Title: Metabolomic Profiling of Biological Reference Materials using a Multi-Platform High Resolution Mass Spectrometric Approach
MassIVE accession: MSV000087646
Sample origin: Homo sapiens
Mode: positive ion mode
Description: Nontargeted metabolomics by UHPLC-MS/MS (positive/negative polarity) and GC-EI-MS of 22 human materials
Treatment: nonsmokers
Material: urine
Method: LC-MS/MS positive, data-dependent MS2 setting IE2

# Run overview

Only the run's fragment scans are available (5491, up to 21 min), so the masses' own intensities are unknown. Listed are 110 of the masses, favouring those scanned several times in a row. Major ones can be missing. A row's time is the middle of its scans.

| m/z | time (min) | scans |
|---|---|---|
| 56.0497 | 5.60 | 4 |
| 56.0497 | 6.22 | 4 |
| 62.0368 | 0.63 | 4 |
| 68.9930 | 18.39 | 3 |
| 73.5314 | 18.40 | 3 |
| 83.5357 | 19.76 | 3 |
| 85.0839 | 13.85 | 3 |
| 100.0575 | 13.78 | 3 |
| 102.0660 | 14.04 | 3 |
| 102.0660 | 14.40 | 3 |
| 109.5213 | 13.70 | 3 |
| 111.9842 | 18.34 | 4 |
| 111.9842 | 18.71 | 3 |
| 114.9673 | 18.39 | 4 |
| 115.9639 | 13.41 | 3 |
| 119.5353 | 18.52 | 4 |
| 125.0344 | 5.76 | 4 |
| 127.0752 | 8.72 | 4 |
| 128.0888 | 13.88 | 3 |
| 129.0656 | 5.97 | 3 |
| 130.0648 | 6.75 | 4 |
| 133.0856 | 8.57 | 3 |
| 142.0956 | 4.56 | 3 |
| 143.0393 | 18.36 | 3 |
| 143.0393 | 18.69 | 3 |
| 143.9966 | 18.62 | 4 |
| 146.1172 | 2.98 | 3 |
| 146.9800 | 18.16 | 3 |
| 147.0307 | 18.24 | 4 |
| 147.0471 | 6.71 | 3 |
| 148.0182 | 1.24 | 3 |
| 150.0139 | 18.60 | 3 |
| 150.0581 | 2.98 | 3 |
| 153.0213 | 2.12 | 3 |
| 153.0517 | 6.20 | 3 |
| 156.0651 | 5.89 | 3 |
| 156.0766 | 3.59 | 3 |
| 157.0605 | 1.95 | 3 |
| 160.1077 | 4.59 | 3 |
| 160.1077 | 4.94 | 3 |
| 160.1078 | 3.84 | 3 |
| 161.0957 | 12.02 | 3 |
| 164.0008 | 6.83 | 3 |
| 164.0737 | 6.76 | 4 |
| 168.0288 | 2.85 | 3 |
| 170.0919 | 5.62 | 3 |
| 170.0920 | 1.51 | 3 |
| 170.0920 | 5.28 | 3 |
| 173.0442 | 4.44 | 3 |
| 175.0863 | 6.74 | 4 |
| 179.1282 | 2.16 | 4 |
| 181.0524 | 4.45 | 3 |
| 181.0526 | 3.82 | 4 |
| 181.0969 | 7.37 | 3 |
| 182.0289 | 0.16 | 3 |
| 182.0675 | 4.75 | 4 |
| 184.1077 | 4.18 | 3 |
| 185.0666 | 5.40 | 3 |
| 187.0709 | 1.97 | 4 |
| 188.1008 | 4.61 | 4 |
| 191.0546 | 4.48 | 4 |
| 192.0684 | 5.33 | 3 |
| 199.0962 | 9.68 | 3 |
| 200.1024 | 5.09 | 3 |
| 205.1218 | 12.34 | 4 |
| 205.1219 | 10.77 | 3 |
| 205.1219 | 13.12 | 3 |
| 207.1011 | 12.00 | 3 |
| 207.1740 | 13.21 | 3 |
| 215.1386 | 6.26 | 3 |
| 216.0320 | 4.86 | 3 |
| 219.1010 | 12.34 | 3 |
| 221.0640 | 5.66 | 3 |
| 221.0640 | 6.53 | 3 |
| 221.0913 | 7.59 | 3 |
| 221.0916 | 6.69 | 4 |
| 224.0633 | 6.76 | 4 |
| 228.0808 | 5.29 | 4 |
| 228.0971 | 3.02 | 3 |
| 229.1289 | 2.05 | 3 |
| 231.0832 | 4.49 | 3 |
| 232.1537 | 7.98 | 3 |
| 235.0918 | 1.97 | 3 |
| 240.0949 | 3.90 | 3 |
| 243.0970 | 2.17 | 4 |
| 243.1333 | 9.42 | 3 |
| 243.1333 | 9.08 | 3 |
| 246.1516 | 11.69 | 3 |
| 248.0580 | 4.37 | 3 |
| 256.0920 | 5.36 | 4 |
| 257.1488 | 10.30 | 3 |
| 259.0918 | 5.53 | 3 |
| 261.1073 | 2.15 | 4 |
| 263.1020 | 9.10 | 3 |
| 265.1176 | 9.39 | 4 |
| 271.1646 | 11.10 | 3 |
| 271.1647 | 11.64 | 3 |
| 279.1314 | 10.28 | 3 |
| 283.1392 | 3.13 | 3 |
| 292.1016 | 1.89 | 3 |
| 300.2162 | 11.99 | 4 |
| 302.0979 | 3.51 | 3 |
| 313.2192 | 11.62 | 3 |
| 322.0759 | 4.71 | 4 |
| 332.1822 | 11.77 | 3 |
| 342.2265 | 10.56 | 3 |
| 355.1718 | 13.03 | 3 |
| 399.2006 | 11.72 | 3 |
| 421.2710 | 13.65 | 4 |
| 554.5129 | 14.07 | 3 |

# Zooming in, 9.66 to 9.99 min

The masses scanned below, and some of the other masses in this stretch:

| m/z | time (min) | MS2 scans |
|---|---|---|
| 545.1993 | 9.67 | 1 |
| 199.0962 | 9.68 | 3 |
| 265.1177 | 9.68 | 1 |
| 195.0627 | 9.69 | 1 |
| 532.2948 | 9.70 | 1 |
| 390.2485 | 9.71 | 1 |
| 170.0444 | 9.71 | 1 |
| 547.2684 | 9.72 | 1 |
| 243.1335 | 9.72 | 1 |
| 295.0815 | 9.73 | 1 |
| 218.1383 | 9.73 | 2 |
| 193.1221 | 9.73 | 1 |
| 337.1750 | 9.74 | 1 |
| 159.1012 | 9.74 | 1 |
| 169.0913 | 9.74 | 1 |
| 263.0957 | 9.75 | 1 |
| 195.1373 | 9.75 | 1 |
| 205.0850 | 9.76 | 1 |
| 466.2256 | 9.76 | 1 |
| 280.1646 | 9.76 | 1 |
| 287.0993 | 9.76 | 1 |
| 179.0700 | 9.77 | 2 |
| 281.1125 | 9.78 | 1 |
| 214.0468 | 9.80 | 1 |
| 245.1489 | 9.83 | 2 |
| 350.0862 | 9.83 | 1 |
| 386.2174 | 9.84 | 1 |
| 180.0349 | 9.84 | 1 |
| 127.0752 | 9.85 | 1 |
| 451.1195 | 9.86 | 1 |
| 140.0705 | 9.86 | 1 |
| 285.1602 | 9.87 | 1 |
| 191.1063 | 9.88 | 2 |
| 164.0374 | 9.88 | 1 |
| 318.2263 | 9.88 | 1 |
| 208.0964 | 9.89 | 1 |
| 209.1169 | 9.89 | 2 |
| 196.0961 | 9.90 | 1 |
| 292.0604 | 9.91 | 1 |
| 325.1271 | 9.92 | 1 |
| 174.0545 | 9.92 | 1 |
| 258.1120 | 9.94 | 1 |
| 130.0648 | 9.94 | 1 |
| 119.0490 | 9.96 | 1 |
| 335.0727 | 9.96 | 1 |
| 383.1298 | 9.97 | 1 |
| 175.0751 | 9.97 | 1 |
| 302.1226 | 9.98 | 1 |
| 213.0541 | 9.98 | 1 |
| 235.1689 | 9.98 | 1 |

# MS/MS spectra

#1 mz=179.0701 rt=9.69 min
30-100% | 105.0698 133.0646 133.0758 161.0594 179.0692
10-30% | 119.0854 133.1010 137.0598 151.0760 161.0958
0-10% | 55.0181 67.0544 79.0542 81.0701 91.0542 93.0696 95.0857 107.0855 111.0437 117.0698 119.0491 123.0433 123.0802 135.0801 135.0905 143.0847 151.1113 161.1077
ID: Composition C10H11O3+; not identified further.
Annotated peaks: 55.0181 C3H3O+; 67.0544 C5H7+; 79.0542 C6H7+; 81.0701 C6H9+; 91.0542 C7H7+; 93.0696 C7H9+; 95.0857 C7H11+; 105.0698 C8H9+; 107.0855 C8H11+; 111.0437 C6H7O2+; 117.0698 C9H9+; 119.0491 C8H7O+; 123.0433 C7H7O2+; 123.0802 C8H11O+; 133.0646 C9H9O+; 137.0598 C8H9O2+; 151.0760 C9H11O2+; 161.0594 C10H9O2+; 179.0692 C10H11O3+ (precursor)

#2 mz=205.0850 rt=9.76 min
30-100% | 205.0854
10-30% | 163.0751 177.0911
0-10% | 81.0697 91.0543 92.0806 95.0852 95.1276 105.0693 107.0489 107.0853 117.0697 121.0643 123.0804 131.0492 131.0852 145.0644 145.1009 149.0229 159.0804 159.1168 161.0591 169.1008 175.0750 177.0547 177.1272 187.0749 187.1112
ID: Tentative composition C12H13O3+.
Annotated peaks: 81.0697 C6H9+; 91.0543 C7H7+; 105.0693 C8H9+; 107.0489 C7H7O+; 107.0853 C8H11+; 117.0697 C9H9+; 121.0643 C8H9O+; 123.0804 C8H11O+; 131.0492 C9H7O+; 131.0852 C10H11+; 145.0644 C10H9O+; 149.0229 C8H5O3+; 159.0804 C11H11O+; 161.0591 C10H9O2+; 163.0751 C10H11O2+; 175.0750 C11H11O2+; 177.0547 C10H9O3+; 177.0911 C11H13O2+; 187.0749 C12H11O2+; 205.0854 C12H13O3+ (precursor)

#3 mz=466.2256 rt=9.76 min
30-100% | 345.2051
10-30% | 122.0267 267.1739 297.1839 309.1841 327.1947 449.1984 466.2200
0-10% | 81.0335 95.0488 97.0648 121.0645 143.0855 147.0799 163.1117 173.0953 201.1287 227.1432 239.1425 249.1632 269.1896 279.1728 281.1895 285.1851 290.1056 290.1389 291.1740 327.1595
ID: C24H36NO6S+; most likely C24H35NO6S as [M+H]+. No structure assigned. Likely class: Steroids and steroid derivatives.
Annotated peaks: 97.0648 C6H9O+; 121.0645 C8H9O+; 122.0267 C3H8NO2S+; 267.1739 C19H23O+; 290.1056 C12H20NO5S+; 290.1389 C16H20NO4+; 291.1740 C21H23O+; 297.1839 C20H25O2+; 309.1841 C21H25O2+; 327.1947 C21H27O3+; 345.2051 C21H29O4+; 449.1984 C24H33O6S+; 466.2200 C24H36NO6S+ (precursor)

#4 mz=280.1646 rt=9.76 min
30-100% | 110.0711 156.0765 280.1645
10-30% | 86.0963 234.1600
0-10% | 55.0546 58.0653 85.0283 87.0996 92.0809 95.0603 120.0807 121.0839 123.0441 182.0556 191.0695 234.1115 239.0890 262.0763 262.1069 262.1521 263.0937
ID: Tentative: FA 8:1 amide of histidine (C14H21N3O3, [M+H]+). Compound class: N-acyl amide.
Annotated peaks: 55.0546 C4H7+; 95.0603 C5H7N2+; 110.0711 C5H8N3+; 120.0807 C8H10N+; 156.0765 C6H10N3O2+; 182.0556 C7H8N3O3+; 234.1600 C13H20N3O+; 280.1645 C14H22N3O3+ (precursor)

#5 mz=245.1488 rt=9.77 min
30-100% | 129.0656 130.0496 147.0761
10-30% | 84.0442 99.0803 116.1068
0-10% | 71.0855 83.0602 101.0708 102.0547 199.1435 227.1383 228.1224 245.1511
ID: C11H20N2O4, [M+H]+, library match (level 2). SMILES CCCCCC(=O)NC(CCC(N)=O)C(=O)O.
Annotated peaks: 71.0855 C5H11+ (*CCCCC); 83.0602 C4H7N2+; 84.0442 C4H6NO+; 99.0803 C6H11O+ (*C(=O)CCCCC); 101.0708 C4H9N2O+; 102.0547 C4H8NO2+; 116.1068 C6H14NO+ (*NC(=O)CCCCC); 129.0656 C5H9N2O2+; 130.0496 C5H8NO3+ (*C(CCC(N)=O)C(=O)O); 147.0761 C5H11N2O3+ (*NC(CCC(N)=O)C(=O)O); 199.1435 C10H19N2O2+; 227.1383 C11H19N2O3+; 228.1224 C11H18NO4+; 245.1511 C11H21N2O4+ (precursor)

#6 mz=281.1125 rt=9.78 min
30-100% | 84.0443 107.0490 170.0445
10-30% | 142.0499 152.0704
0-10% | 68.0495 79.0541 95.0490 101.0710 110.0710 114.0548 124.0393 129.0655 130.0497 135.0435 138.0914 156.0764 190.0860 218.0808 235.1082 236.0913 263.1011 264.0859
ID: C13H17N2O5+; most likely C13H16N2O5 as [M+H]+. No structure assigned. Likely class: Carboxylic acids and derivatives.
Ranked candidates for C13H16N2O5 [M+H]+: 0.22 5-amino-5-oxo-2-[(2-phenoxyacetyl)amino]pentanoic acid, NC(=O)CCC(NC(=O)COc1ccccc1)C(=O)O (in silico); 0.78 something else
Annotated peaks: 84.0443 C4H6NO+; 107.0490 C7H7O+; 114.0548 C5H8NO2+; 130.0497 C5H8NO3+; 142.0499 C6H8NO3+; 152.0704 C8H10NO2+; 170.0445 C7H8NO4+; 236.0913 C12H14NO4+

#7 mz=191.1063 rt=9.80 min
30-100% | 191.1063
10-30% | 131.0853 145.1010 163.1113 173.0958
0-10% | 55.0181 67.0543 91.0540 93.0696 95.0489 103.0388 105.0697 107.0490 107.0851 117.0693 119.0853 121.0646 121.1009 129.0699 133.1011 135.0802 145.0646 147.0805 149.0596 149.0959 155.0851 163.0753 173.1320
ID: Composition C12H15O2+; not identified further.
Annotated peaks: 55.0181 C3H3O+; 67.0543 C5H7+; 91.0540 C7H7+; 93.0696 C7H9+; 95.0489 C6H7O+; 105.0697 C8H9+; 107.0490 C7H7O+; 107.0851 C8H11+; 117.0693 C9H9+; 119.0853 C9H11+; 121.0646 C8H9O+; 121.1009 C9H13+; 129.0699 C10H9+; 131.0853 C10H11+; 133.1011 C10H13+; 135.0802 C9H11O+; 145.0646 C10H9O+; 145.1010 C11H13+; 147.0805 C10H11O+; 149.0596 C9H9O2+; 149.0959 C10H13O+; 155.0851 C12H11+; 163.0753 C10H11O2+; 163.1113 C11H15O+; 173.0958 C12H13O+; 191.1063 C12H15O2+ (precursor)

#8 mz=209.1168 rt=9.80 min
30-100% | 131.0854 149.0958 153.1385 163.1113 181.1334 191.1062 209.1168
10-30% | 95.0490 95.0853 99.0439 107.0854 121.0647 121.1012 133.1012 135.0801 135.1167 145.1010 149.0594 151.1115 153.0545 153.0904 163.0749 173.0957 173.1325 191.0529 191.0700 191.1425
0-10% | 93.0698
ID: Composition C12H17O3+; not identified further.
Annotated peaks: 93.0698 C7H9+; 95.0490 C6H7O+; 95.0853 C7H11+; 99.0439 C5H7O2+; 107.0854 C8H11+; 121.0647 C8H9O+; 121.1012 C9H13+; 131.0854 C10H11+; 133.1012 C10H13+; 135.0801 C9H11O+; 135.1167 C10H15+; 145.1010 C11H13+; 149.0594 C9H9O2+; 149.0958 C10H13O+; 151.1115 C10H15O+; 153.0545 C8H9O3+; 153.0904 C9H13O2+; 163.0749 C10H11O2+; 163.1113 C11H15O+; 173.0957 C12H13O+; 191.1062 C12H15O2+; 209.1168 C12H17O3+ (precursor)

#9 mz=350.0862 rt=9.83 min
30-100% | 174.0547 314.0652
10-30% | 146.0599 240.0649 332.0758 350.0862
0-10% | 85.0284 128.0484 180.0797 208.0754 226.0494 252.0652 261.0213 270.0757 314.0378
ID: C16H16NO8+; most likely C16H15NO8 as [M+H]+. No structure assigned.
Annotated peaks: 146.0599 C9H8NO+; 174.0547 C10H8NO2+; 208.0754 C14H10NO+; 240.0649 C14H10NO3+; 252.0652 C15H10NO3+; 314.0652 C16H12NO6+; 332.0758 C16H14NO7+; 350.0862 C16H16NO8+ (precursor)

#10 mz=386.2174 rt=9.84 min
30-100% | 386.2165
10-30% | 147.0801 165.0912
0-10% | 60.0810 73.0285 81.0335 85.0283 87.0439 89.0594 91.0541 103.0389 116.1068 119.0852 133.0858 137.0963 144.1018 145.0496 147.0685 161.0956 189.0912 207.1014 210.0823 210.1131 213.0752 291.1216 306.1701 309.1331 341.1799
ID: C19H32NO7+; most likely C19H31NO7 as [M+H]+. No structure assigned. Likely class: Fatty Acyls.
Annotated peaks: 60.0810 C3H10N+; 73.0285 C3H5O2+; 81.0335 C5H5O+; 85.0283 C4H5O2+; 87.0439 C4H7O2+; 89.0594 C4H9O2+; 91.0541 C7H7+; 103.0389 C4H7O3+; 116.1068 C6H14NO+; 119.0852 C9H11+; 133.0858 C6H13O3+; 137.0963 C9H13O+; 144.1018 C7H14NO2+; 145.0496 C6H9O4+; 147.0685 C9H9NO+•; 147.0801 C10H11O+; 161.0956 C11H13O+; 165.0912 C10H13O2+; 189.0912 C12H13O2+; 207.1014 C12H15O3+; 210.1131 C11H16NO3+; 213.0752 C10H13O5+; 291.1216 C16H19O5+; 306.1701 C17H24NO4+; 309.1331 C16H21O6+; 386.2165 C19H32NO7+ (precursor)

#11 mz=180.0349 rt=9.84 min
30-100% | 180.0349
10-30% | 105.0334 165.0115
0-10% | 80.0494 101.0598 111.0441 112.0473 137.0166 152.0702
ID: No confident match or formula.

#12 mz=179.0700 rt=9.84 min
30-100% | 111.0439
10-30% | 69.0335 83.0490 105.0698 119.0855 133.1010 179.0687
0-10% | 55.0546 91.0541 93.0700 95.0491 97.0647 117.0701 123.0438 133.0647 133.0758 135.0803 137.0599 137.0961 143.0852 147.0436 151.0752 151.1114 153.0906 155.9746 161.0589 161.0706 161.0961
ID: Composition C10H11O3+; not identified further.
Annotated peaks: 55.0546 C4H7+; 69.0335 C4H5O+; 83.0490 C5H7O+; 105.0698 C8H9+; 111.0439 C6H7O2+; 133.0647 C9H9O+; 151.0752 C9H11O2+; 161.0589 C10H9O2+; 179.0687 C10H11O3+ (precursor)

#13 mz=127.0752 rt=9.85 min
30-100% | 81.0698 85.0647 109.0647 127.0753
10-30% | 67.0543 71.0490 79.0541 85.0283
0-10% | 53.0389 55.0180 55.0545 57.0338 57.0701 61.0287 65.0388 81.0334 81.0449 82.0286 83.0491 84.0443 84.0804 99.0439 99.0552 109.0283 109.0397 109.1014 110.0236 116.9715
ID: Composition C7H11O2+; not identified further.
Annotated peaks: 53.0389 C4H5+; 55.0180 C3H3O+; 57.0338 C3H5O+; 67.0543 C5H7+; 71.0490 C4H7O+; 79.0541 C6H7+; 81.0334 C5H5O+; 81.0698 C6H9+; 83.0491 C5H7O+; 85.0283 C4H5O2+; 85.0647 C5H9O+; 99.0439 C5H7O2+; 109.0647 C7H9O+; 127.0753 C7H11O2+ (precursor)

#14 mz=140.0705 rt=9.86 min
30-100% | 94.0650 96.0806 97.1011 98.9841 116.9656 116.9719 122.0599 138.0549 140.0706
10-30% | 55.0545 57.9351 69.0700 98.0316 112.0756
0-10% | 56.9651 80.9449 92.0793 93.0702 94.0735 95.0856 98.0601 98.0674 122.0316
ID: Composition C7H10NO2+; not identified further.

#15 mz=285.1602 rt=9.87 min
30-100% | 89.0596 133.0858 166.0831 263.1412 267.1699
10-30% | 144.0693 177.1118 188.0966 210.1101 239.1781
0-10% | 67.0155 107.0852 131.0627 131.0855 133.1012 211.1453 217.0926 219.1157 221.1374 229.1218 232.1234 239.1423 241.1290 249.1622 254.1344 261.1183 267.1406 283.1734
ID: By mass alone: 133.1012 C10H13+, 131.0855 C10H11+, 107.0852 C8H11+, 89.0596 C4H9O2+. Possible markers: 89.0596 (polyethylene glycol unit).

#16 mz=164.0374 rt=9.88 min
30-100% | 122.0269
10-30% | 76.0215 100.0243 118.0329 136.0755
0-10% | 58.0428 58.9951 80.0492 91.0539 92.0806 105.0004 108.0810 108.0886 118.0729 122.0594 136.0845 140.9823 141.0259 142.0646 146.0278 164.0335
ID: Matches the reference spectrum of N-acetyl-l-cysteine. Formula C5H9NO3S, ion [M+H]+, structure CC(O)=NC(CS)C(=O)O. (Carboxylic acids and derivatives).
Annotated peaks: 58.9951 C2H3S+; 76.0215 C2H6NS+; 105.0004 C3H5O2S+; 118.0329 C4H8NOS+; 122.0269 C3H8NO2S+; 146.0278 C5H8NO2S+

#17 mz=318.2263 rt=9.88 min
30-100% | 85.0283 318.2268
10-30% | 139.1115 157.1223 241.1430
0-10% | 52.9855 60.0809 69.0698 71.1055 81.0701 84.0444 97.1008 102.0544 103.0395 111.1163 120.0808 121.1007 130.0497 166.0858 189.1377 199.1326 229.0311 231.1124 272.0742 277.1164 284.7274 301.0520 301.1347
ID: Fragments are those of a acylcarnitine. Mass fits CAR 9:0;O, C16H31NO5, as [M+H]+. Only the carbons, unsaturation and extra oxygens of the chain are known.
Annotated peaks: 60.0809 C3H10N+; 69.0698 C5H9+; 81.0701 C6H9+; 84.0444 C4H6NO+; 85.0283 C4H5O2+; 97.1008 C7H13+; 102.0544 C4H8NO2+; 103.0395 C4H7O3+; 111.1163 C8H15+; 120.0808 C8H10N+; 121.1007 C9H13+; 130.0497 C5H8NO3+; 139.1115 C9H15O+; 157.1223 C9H17O2+; 166.0858 C9H12NO2+; 199.1326 C11H19O3+; 241.1430 C13H21O4+; 318.2268 C16H32NO5+ (precursor)

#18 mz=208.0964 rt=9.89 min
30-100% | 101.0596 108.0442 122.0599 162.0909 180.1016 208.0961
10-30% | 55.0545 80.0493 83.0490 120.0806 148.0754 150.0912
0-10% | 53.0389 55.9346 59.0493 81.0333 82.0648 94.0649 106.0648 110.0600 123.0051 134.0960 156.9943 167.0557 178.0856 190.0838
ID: Composition C11H14NO3+; not identified further.
Ranked candidates: 0.06 5-[2-formyl-5-(hydroxymethyl)pyrrol-1-yl]pentanoic acid, O=Cc1ccc(CO)n1CCCCC(=O)O as [M+H-H2O]+ (in silico); 0.06 CC(C)C1C(=O)OCc2ccc(C=O)n21 as [M+H]+; 0.03 CC(CC(=O)O)Cn1c(C=O)ccc1CO as [M+H-H2O]+ (in silico); 0.85 something else
Annotated peaks: 55.0545 C4H7+; 59.0493 C3H7O+; 80.0493 C5H6N+; 83.0490 C5H7O+; 94.0649 C6H8N+; 101.0596 C5H9O2+; 108.0442 C6H6NO+; 120.0806 C8H10N+; 122.0599 C7H8NO+; 134.0960 C9H12N+; 148.0754 C9H10NO+; 150.0912 C9H12NO+; 162.0909 C10H12NO+; 180.1016 C10H14NO2+; 208.0961 C11H14NO3+ (precursor)

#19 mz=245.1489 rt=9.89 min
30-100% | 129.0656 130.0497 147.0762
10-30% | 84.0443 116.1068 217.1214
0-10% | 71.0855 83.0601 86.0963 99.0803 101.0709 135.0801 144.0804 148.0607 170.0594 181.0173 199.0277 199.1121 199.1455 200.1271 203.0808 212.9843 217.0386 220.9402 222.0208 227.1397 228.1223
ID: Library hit: C(CC(N)=O)C(NC(=O)CCCCC)C(=O)O; C11H20N2O4; [M+H]+.
Annotated peaks: 71.0855 C5H11+ (*CCCCC); 83.0601 C4H7N2+; 84.0443 C4H6NO+; 99.0803 C6H11O+ (*C(=O)CCCCC); 101.0709 C4H9N2O+; 116.1068 C6H14NO+ (*NC(=O)CCCCC); 129.0656 C5H9N2O2+; 130.0497 C5H8NO3+ (*C(CCC(N)=O)C(=O)O); 147.0762 C5H11N2O3+ (*NC(CCC(N)=O)C(=O)O); 228.1223 C11H18NO4+

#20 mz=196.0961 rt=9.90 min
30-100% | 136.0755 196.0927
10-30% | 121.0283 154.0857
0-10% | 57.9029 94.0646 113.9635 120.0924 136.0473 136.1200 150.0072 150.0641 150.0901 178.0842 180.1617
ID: Composition C10H14NO3+; not identified further.
Annotated peaks: 94.0646 C6H8N+; 121.0283 C7H5O2+; 136.0755 C8H10NO+; 154.0857 C8H12NO2+

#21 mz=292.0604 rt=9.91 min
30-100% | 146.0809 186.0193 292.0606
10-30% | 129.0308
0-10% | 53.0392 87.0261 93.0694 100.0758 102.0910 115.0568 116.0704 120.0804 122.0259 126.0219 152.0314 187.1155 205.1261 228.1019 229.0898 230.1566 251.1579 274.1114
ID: C12H15NNaO4S+; most likely C12H15NO4S as [M+Na]+. No structure assigned. Likely class: Carboxylic acids and derivatives.
Ranked candidates for C12H15NO4S [M+Na]+: 0.20 CC(=O)NC(CSCc1ccc(O)cc1)C(=O)O; 0.09 CC(=O)NC(CSCc1ccccc1O)C(=O)O (in silico); 0.71 something else
Annotated peaks: 53.0392 C4H5+; 87.0261 C4H7S+; 93.0694 C7H9+; 100.0758 C5H10NO+; 102.0910 C5H12NO+; 115.0568 C6H11S+; 116.0704 C5H10NO2+; 120.0804 C8H10N+; 122.0259 C3H8NO2S+; 126.0219 C2H8NO3S+; 129.0308 C7H6NaO+; 146.0809 C6H12NO3+; 152.0314 C5H7NNaO3+; 186.0193 C5H9NNaO3S+; 292.0606 C12H15NNaO4S+ (precursor)

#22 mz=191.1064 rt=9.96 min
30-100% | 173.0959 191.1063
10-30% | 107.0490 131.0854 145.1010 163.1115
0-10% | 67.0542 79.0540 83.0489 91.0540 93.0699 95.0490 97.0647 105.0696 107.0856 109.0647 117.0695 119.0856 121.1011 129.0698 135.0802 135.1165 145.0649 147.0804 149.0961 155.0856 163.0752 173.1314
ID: Composition C12H15O2+; not identified further.
Annotated peaks: 67.0542 C5H7+; 79.0540 C6H7+; 83.0489 C5H7O+; 91.0540 C7H7+; 93.0699 C7H9+; 95.0490 C6H7O+; 97.0647 C6H9O+; 105.0696 C8H9+; 107.0490 C7H7O+; 107.0856 C8H11+; 109.0647 C7H9O+; 117.0695 C9H9+; 119.0856 C9H11+; 121.1011 C9H13+; 129.0698 C10H9+; 131.0854 C10H11+; 135.0802 C9H11O+; 135.1165 C10H15+; 145.0649 C10H9O+; 145.1010 C11H13+; 147.0804 C10H11O+; 149.0961 C10H13O+; 155.0856 C12H11+; 163.0752 C10H11O2+; 163.1115 C11H15O+; 173.0959 C12H13O+; 191.1063 C12H15O2+ (precursor)

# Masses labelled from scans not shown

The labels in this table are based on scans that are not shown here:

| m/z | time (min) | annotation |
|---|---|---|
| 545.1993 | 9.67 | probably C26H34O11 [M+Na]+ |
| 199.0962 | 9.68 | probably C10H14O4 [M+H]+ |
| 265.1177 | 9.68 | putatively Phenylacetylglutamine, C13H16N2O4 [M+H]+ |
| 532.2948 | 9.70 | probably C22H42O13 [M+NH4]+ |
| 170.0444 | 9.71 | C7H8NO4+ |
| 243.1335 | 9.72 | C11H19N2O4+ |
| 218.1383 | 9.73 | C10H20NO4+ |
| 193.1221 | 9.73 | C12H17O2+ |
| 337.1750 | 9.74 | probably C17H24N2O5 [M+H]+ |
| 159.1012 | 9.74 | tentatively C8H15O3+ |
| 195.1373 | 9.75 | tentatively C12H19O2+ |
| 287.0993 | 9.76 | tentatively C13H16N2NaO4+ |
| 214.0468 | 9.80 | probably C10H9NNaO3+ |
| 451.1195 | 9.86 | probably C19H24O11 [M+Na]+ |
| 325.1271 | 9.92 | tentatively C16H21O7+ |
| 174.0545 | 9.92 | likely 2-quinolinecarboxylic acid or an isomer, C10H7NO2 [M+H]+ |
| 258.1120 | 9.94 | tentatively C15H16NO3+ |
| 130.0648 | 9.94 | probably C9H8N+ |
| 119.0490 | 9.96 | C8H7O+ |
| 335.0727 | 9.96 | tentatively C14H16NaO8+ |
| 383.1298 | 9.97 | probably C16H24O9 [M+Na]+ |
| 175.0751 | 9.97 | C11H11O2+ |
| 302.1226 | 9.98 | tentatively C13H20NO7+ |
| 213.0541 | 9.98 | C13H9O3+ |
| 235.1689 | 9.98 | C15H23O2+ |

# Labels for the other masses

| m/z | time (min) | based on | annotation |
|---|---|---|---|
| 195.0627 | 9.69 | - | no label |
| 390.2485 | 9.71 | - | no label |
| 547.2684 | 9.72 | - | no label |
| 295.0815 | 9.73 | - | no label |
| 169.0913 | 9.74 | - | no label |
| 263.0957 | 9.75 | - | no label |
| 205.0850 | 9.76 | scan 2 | tentatively C12H13O3+ |
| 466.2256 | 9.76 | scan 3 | probably C24H35NO6S [M+H]+ |
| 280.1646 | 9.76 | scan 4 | tentatively FA 8:1 amide of histidine or an isomer, C14H21N3O3 [M+H]+ |
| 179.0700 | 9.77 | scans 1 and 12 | C10H11O3+ |
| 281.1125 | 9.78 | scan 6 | probably C13H16N2O5 [M+H]+ |
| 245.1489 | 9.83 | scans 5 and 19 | putatively CCCCCC(=O)NC(CCC(N)=O)C(=O)O, C11H20N2O4 [M+H]+ |
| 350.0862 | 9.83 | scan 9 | probably C16H15NO8 [M+H]+ |
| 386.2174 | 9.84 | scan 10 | probably C19H31NO7 [M+H]+ |
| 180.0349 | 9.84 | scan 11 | no label |
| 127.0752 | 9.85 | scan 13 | C7H11O2+ |
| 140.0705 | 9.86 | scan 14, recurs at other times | probably C7H10NO2+ (perhaps background, or a peak's tail) |
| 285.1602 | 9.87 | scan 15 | no label |
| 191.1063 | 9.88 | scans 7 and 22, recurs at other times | C12H15O2+ (perhaps background, or a peak's tail) |
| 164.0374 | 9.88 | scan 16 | putatively N-acetyl-l-cysteine, C5H9NO3S [M+H]+ |
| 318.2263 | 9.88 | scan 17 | CAR 9:0;O, C16H31NO5 [M+H]+ |
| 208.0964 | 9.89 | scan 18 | C11H14NO3+ |
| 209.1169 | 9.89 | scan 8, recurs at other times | C12H17O3+ (perhaps background, or a peak's tail) |
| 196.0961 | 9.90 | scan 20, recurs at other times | C10H14NO3+ (perhaps background, or a peak's tail) |
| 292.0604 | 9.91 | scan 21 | probably C12H15NO4S [M+Na]+ |